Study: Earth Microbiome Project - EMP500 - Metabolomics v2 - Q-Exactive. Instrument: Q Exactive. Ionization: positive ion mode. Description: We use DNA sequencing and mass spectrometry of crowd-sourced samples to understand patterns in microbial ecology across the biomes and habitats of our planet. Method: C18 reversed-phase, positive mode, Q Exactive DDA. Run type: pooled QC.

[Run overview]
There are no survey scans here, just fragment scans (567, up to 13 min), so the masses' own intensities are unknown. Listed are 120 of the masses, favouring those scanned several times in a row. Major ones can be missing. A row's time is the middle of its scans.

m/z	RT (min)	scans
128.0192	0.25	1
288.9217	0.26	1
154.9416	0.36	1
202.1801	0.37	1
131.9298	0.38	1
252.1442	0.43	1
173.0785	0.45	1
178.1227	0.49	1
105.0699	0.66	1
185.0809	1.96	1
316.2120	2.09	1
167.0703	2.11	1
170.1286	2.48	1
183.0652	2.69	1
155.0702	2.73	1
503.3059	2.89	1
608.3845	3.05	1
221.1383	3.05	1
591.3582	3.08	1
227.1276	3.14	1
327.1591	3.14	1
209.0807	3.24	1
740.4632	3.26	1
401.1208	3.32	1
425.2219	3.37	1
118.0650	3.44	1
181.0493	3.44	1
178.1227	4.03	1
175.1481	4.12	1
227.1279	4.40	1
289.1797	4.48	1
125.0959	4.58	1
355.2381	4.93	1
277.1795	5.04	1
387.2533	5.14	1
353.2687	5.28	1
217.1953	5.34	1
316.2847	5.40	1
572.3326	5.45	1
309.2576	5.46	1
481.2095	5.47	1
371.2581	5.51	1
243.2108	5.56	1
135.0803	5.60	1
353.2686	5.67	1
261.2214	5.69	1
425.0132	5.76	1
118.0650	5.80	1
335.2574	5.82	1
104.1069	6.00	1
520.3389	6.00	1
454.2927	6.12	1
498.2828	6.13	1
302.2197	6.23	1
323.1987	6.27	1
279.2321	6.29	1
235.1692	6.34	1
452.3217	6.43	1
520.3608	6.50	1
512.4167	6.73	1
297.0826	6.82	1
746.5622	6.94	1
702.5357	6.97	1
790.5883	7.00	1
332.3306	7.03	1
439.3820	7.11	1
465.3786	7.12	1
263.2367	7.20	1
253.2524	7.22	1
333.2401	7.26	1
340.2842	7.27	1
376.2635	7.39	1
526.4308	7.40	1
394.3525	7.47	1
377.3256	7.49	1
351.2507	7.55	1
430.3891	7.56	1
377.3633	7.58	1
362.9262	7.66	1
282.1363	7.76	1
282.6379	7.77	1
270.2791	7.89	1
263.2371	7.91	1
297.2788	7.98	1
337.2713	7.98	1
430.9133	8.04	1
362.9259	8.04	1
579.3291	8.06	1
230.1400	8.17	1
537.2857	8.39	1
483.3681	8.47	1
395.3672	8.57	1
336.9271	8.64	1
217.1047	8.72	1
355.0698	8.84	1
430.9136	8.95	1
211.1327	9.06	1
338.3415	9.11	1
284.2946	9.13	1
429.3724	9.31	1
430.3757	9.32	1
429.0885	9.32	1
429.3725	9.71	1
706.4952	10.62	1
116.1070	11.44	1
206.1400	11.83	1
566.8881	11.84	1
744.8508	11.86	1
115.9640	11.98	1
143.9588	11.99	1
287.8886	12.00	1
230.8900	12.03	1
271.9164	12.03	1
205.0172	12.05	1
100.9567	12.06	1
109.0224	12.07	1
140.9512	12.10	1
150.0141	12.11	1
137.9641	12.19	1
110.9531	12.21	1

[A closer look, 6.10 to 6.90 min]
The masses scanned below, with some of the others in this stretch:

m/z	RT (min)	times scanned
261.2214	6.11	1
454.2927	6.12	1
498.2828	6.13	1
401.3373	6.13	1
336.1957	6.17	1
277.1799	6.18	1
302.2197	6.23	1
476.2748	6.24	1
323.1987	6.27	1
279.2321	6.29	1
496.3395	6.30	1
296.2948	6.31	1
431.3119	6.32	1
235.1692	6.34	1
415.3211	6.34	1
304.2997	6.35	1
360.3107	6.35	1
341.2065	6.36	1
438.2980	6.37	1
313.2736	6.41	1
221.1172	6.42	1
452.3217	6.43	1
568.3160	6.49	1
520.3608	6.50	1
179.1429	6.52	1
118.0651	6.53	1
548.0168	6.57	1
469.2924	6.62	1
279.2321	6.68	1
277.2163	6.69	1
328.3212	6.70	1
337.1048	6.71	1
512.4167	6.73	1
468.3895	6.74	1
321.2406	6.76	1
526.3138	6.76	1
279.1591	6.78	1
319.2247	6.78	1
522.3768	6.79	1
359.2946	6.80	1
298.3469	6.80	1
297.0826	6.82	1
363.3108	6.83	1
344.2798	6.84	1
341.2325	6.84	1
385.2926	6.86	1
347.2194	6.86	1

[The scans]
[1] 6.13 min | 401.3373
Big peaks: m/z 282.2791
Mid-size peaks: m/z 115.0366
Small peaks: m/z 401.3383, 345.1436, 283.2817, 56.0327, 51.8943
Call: [M+H]+ of C22H44N2O4; a weak lead is CCCCCCCCCCCCCCCC(=O)NCCN(CCO)CC(=O)O or something close to it.
Fragment ions: m/z 401.3383 C22H45N2O4+ precursor; m/z 282.2791 C18H36NO+

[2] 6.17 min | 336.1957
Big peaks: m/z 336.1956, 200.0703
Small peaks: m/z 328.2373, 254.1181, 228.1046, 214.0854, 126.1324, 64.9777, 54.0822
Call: Ion C22H26NO2+, likely [M+H]+ of C22H25NO2; structure open.
Fragment ions: m/z 336.1956 C22H26NO2+ precursor; m/z 254.1181 C16H16NO2+ (loss of C6H10); m/z 214.0854 C13H12NO2+; m/z 200.0703 C12H10NO2+
Chance of each structure for C22H25NO2 [M+H]+: CC=CC1Oc2c(-c3ccccc3)c[nH]c(=O)c2C2C(C)CCCC12, p=46%; CC=CC1Oc2c(-c3ccccc3)c[nH]c(=O)c2C2CC(C)CCC12, p=8%; other, p=46%

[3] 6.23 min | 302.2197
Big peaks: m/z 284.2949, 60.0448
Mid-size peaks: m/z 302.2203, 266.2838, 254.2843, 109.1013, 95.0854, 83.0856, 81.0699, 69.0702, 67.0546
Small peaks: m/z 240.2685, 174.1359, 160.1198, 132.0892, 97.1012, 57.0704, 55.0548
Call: By mass alone: 109.1013 C8H13+, 97.1012 C7H13+, 95.0854 C7H11+, 83.0856 C6H11+, 81.0699 C6H9+, 69.0702 C5H9+, 67.0546 C5H7+, 60.0448 C2H6NO+. Formula: undetermined. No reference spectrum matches.

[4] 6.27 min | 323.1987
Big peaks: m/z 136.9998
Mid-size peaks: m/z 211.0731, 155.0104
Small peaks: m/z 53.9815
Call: Likely butyl 3-dibutoxyphosphorylpropanoate, CCCCOC(=O)CCP(=O)(OCCCC)OCCCC (C15H31O5P, [M+H]+).
Fragment ions: m/z 211.0731 C7H16O5P+; m/z 155.0104 C3H8O5P+; m/z 136.9998 C3H6O4P+
Chance of each structure for C15H31O5P [M+H]+: butyl 3-dibutoxyphosphorylpropanoate, CCCCOC(=O)CCP(=O)(OCCCC)OCCCC, p=72%; other, p=28%

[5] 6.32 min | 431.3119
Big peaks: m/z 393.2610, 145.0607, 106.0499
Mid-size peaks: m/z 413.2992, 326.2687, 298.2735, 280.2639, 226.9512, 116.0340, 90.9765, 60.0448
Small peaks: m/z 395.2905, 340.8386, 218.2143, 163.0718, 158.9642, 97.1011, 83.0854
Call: Ion C22H43N2O6+, likely [M+H]+ of C22H42N2O6; structure open.
Fragment ions: m/z 395.2905 C22H39N2O4+ (loss of 2 H2O); m/z 326.2687 C19H36NO3+; m/z 298.2735 C18H36NO2+; m/z 280.2639 C18H34NO+; m/z 163.0718 C5H11N2O4+; m/z 145.0607 C5H9N2O3+; m/z 116.0340 C4H6NO3+; m/z 106.0499 C3H8NO3+; m/z 97.1011 C7H13+; m/z 83.0854 C6H11+; m/z 60.0448 C2H6NO+
Chance of each structure for C22H42N2O6 [M+H]+: N-3-hydroxy-13-methyl-hexadecanoyl glycyl-serine, CC(C)CCCCCCCCCCCC(O)CC(=O)NCC(=O)NC(CO)C(=O)O, p=24%; CCCCCCCCCCCCCCC(O)CC(=O)NCC(=O)NC(CO)C(=O)O (in silico), p=8%; CCCC(C)CCCCCCCCCC(O)CC(=O)NCC(=O)NC(CO)C(=O)O, p=8%; other, p=60%

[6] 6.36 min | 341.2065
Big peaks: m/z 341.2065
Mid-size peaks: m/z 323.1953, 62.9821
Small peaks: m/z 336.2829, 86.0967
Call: Best ion formula, uncertain: C17H29N2O5+. A better scan would help confirm this.

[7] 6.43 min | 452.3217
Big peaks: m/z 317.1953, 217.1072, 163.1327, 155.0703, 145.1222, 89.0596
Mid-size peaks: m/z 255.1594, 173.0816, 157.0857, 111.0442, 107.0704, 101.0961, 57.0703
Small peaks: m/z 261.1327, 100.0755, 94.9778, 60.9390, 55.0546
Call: Likely Bis[2-(2-butoxyethoxy)ethyl] hexandioate, CCCCOCCOCCOC(=O)CCCCC(=O)OCCOCCOCCCC (C22H42O8, [M+NH4]+).
Fragment ions: m/z 217.1072 C10H17O5+; m/z 173.0816 C8H13O4+; m/z 163.1327 C8H19O3+; m/z 157.0857 C8H13O3+; m/z 155.0703 C8H11O3+; m/z 145.1222 C8H17O2+; m/z 111.0442 C6H7O2+; m/z 107.0704 C4H11O3+; m/z 101.0961 C6H13O+; m/z 89.0596 C4H9O2+; m/z 57.0703 C4H9+; m/z 55.0546 C4H7+
Chance of each structure for C22H42O8 [M+NH4]+: Bis[2-(2-butoxyethoxy)ethyl] hexandioate, CCCCOCCOCCOC(=O)CCCCC(=O)OCCOCCOCCCC, p=70%; bis[2-(2-butoxyethoxy)ethyl] 2-propylpropanedioate, CCCCOCCOCCOC(=O)C(CCC)C(=O)OCCOCCOCCCC, p=3%; other, p=27%

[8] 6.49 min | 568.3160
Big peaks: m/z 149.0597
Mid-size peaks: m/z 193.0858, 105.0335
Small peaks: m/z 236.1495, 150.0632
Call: Formula: undetermined. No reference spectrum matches.

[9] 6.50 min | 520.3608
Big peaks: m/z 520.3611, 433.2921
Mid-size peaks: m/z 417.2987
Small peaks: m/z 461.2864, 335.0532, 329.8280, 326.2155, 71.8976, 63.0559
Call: Best ion formula, uncertain: C28H51NNaO6+. A better scan would help confirm this.
Fragment ions: m/z 520.3611 C28H51NNaO6+ precursor; m/z 461.2864 C25H42NaO6+ (loss of C3H9N); m/z 433.2921 C24H42NaO5+ (loss of C4H9NO)

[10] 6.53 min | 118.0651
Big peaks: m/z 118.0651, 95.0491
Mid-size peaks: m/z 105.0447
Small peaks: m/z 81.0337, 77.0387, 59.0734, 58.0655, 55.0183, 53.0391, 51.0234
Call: Best ion formula, uncertain: C8H8N+.

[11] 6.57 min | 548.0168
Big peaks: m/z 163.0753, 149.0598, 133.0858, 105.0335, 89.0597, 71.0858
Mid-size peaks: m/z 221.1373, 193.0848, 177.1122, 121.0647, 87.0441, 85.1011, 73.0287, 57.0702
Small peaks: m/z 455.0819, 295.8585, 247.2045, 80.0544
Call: By mass alone: 133.0858 C6H13O3+, 121.0647 C8H9O+, 89.0597 C4H9O2+, 87.0441 C4H7O2+, 85.1011 C6H13+, 73.0287 C3H5O2+, 71.0858 C5H11+, 57.0702 C4H9+. Formula: undetermined. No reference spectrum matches.

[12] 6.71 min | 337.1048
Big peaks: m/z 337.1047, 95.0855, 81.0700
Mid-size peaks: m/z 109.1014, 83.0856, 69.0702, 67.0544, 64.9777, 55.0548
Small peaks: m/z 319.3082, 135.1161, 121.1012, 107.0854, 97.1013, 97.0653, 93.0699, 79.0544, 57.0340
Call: Ion C18H18NaO5+, likely [M+Na]+ of C18H18O5; structure open.
Fragment ions: m/z 337.1047 C18H18NaO5+ precursor; m/z 135.1161 C10H15+; m/z 121.1012 C9H13+; m/z 109.1014 C8H13+; m/z 107.0854 C8H11+; m/z 97.1013 C7H13+; m/z 97.0653 C6H9O+; m/z 95.0855 C7H11+; m/z 93.0699 C7H9+; m/z 83.0856 C6H11+; m/z 81.0700 C6H9+; m/z 79.0544 C6H7+; m/z 69.0702 C5H9+; m/z 67.0544 C5H7+; m/z 57.0340 C3H5O+; m/z 55.0548 C4H7+

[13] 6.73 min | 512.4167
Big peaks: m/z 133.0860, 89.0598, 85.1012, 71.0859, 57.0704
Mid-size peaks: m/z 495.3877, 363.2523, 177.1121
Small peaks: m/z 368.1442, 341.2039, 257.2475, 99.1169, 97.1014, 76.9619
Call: [M+NH4]+ of C26H54O8; a weak lead is Dodecylheptaglycol, CCCCCCCCCCCCOCCOCCOCCOCCOCCOCCOCCO or something close to it. Likely class: Organooxygen compounds.
Fragment ions: m/z 495.3877 C26H55O8+ (loss of NH3); m/z 257.2475 C16H33O2+; m/z 177.1121 C8H17O4+; m/z 133.0860 C6H13O3+; m/z 99.1169 C7H15+; m/z 97.1014 C7H13+; m/z 89.0598 C4H9O2+; m/z 85.1012 C6H13+; m/z 71.0859 C5H11+; m/z 57.0704 C4H9+

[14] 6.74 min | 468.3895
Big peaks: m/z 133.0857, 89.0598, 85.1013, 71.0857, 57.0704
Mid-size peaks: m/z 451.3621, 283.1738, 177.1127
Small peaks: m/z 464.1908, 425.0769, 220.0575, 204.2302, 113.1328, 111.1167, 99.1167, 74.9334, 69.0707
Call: [M+NH4]+ of C24H50O7; a weak lead is Hexaethylene glycol monododecyl ether, CCCCCCCCCCCCOCCOCCOCCOCCOCCOCCO or something close to it.
Fragment ions: m/z 451.3621 C24H51O7+ (loss of NH3); m/z 113.1328 C8H17+; m/z 111.1167 C8H15+; m/z 99.1167 C7H15+; m/z 85.1013 C6H13+; m/z 71.0857 C5H11+; m/z 69.0707 C5H9+; m/z 57.0704 C4H9+

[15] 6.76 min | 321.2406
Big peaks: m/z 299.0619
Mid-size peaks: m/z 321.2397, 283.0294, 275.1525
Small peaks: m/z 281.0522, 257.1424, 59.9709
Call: Likely siloxane background ion.

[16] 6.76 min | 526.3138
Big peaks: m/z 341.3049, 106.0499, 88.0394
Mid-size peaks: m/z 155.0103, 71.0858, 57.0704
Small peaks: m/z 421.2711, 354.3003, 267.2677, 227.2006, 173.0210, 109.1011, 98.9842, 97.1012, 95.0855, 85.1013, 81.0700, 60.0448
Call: Tentatively the lipid LPS 18:0 (C24H48NO9P, [M+H]+).
Fragment ions: m/z 421.2711 C21H42O6P+; m/z 354.3003 C21H40NO3+; m/z 341.3049 C21H41O3+; m/z 173.0210 C3H10O6P+; m/z 155.0103 C3H8O5P+; m/z 109.1011 C8H13+; m/z 106.0499 C3H8NO3+; m/z 98.9842 H4O4P+; m/z 97.1012 C7H13+; m/z 95.0855 C7H11+; m/z 88.0394 C3H6NO2+; m/z 85.1013 C6H13+; m/z 81.0700 C6H9+; m/z 71.0858 C5H11+; m/z 60.0448 C2H6NO+; m/z 57.0704 C4H9+

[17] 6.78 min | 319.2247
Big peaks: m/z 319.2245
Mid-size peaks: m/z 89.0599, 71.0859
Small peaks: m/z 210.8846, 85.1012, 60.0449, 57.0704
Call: Tentatively the lipid FA 18:2;O (C18H32O3, [M+Na]+). Another ion of the same compound would help confirm this.
Fragment ions: m/z 319.2245 C18H32NaO3+ precursor; m/z 85.1012 C6H13+; m/z 71.0859 C5H11+; m/z 57.0704 C4H9+

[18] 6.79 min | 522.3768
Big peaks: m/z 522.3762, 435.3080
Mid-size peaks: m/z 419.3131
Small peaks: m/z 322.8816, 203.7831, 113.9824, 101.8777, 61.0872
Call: Best ion formula, uncertain: C28H53NNaO6+.
Fragment ions: m/z 522.3762 C28H53NNaO6+ precursor; m/z 435.3080 C24H44NaO5+ (loss of C4H9NO); m/z 419.3131 C24H44NaO4+

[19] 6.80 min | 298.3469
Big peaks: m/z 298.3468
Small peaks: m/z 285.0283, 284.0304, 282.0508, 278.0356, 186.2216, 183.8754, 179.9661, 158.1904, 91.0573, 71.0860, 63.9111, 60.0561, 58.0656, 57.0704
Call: The ion is C20H44N+.

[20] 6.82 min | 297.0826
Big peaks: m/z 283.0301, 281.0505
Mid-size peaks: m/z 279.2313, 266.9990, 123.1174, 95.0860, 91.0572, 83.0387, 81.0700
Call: Probably not a sample metabolite as such: iron adduct ion, FeC10H25O4S+.

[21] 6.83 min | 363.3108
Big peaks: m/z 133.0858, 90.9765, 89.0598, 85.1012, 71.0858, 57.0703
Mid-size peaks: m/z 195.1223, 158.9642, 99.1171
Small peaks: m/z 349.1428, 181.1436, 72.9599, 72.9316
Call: Formula C20H42O5, ion [M+H]+. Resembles 3,6,9,12-Tetraoxatetracosan-1-ol (CCCCCCCCCCCCOCCOCCOCCOCCO) but not peak for peak; possibly an isomer. Branching and double-bond position are not determined by this spectrum.
Fragment ions: m/z 195.1223 C8H19O5+; m/z 99.1171 C7H15+; m/z 85.1012 C6H13+; m/z 71.0858 C5H11+; m/z 57.0703 C4H9+

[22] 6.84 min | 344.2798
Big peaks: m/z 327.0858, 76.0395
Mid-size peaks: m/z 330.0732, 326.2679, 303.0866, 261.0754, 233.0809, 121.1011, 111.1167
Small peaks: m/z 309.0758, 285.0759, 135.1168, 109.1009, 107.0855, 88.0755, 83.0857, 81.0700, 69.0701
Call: The ion is C19H38NO4+. Some main peaks are unassigned, so the spectrum may be mixed.

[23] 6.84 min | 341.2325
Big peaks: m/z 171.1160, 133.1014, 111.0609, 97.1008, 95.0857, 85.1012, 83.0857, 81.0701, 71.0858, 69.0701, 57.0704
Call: Ion C19H33O5+, likely [M+H]+ of C19H32O5; structure open. A better scan would help confirm this.
Fragment ions: m/z 171.1160 C13H15+; m/z 133.1014 C10H13+; m/z 97.1008 C7H13+; m/z 95.0857 C7H11+; m/z 85.1012 C6H13+; m/z 83.0857 C6H11+; m/z 81.0701 C6H9+; m/z 71.0858 C5H11+; m/z 69.0701 C5H9+; m/z 57.0704 C4H9+
Chance of each structure for C19H32O5 [M+H]+: 1-(2-hydroxy-5-oxo-2H-furan-4-yl)tridecyl acetate, CCCCCCCCCCCCC(OC(C)=O)C1=CC(O)OC1=O, p=9%; CCCCCCCCCCCC(CC1=CC(=O)OC1O)C(=O)OC, p=4%; CCCCCCCCCCCCC(C(=O)OC)C1CC(=O)OC1=O (in silico), p=3%; other, p=84%

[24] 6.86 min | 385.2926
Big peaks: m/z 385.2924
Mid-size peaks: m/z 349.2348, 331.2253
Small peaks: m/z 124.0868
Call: Elutes with scan 21, and the two masses fit one molecule, C20H42O5, as [M+H]+ there and [M+Na]+ here. The ion is then C20H42NaO5+.

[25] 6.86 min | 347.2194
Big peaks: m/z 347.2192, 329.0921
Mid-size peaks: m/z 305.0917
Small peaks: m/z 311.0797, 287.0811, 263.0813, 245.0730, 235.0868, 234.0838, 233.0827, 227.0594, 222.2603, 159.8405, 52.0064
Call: Best ion formula, uncertain: C19H32NaO4+. A better scan would help confirm this.

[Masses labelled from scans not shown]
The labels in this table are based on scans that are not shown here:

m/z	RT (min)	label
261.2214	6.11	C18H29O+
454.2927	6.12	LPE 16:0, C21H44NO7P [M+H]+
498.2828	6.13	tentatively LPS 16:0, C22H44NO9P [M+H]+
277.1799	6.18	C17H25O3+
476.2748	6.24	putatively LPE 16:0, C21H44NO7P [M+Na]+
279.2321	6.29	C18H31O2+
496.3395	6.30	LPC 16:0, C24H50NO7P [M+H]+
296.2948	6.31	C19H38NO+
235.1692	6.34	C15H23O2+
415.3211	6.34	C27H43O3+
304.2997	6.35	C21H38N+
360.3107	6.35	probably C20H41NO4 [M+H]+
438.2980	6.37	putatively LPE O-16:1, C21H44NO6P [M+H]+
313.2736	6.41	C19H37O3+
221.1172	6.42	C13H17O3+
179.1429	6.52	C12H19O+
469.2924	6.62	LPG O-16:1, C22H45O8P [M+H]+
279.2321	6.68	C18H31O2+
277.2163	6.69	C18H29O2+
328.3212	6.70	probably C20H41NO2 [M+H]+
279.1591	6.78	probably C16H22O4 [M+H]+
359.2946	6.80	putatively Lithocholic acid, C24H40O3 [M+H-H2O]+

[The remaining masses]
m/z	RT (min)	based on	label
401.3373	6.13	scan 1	tentatively CCCCCCCCCCCCCCCC(=O)NCCN(CCO)CC(=O)O or an isomer, C22H44N2O4 [M+H]+, usually a lab contaminant
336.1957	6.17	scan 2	probably C22H25NO2 [M+H]+
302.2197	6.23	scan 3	no label
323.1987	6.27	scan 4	likely butyl 3-dibutoxyphosphorylpropanoate, C15H31O5P [M+H]+, usually a lab contaminant
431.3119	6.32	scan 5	probably C22H42N2O6 [M+H]+
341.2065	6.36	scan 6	tentatively C17H29N2O5+
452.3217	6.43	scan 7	likely Bis[2-(2-butoxyethoxy)ethyl] hexandioate, C22H42O8 [M+NH4]+, usually a lab contaminant
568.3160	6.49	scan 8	no label
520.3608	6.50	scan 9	tentatively C28H51NNaO6+
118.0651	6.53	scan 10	tentatively C8H8N+
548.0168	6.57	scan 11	no label
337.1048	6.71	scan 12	probably C18H18O5 [M+Na]+
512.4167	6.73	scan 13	tentatively Dodecylheptaglycol or an isomer, C26H54O8 [M+NH4]+, usually a lab contaminant
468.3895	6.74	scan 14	tentatively Hexaethylene glycol monododecyl ether or an isomer, C24H50O7 [M+NH4]+, usually a lab contaminant
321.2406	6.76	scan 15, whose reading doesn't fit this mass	no label
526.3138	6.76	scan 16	tentatively LPS 18:0, C24H48NO9P [M+H]+
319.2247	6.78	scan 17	tentatively FA 18:2;O, C18H32O3 [M+Na]+
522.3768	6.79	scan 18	tentatively C28H53NNaO6+
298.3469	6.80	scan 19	probably C20H44N+
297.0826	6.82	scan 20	probably an iron adduct ion
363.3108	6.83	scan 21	tentatively 3,6,9,12-Tetraoxatetracosan-1-ol or an isomer, C20H42O5 [M+H]+, usually a lab contaminant
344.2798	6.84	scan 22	probably C19H38NO4+ (the spectrum may be mixed)
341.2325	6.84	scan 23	probably C19H32O5 [M+H]+
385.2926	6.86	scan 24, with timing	probably [M+Na]+ of the molecule that gives 363.3108 (tentatively 3,6,9,12-Tetraoxatetracosan-1-ol or an isomer), usually a lab contaminant
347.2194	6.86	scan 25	tentatively C19H32NaO4+

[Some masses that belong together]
- At 6.83 min, 2 masses probably come from one molecule, tentatively 3,6,9,12-Tetraoxatetracosan-1-ol or an isomer (C20H42O5), usually a lab contaminant: 363.3108 [M+H]+ and 385.2926 [M+Na]+.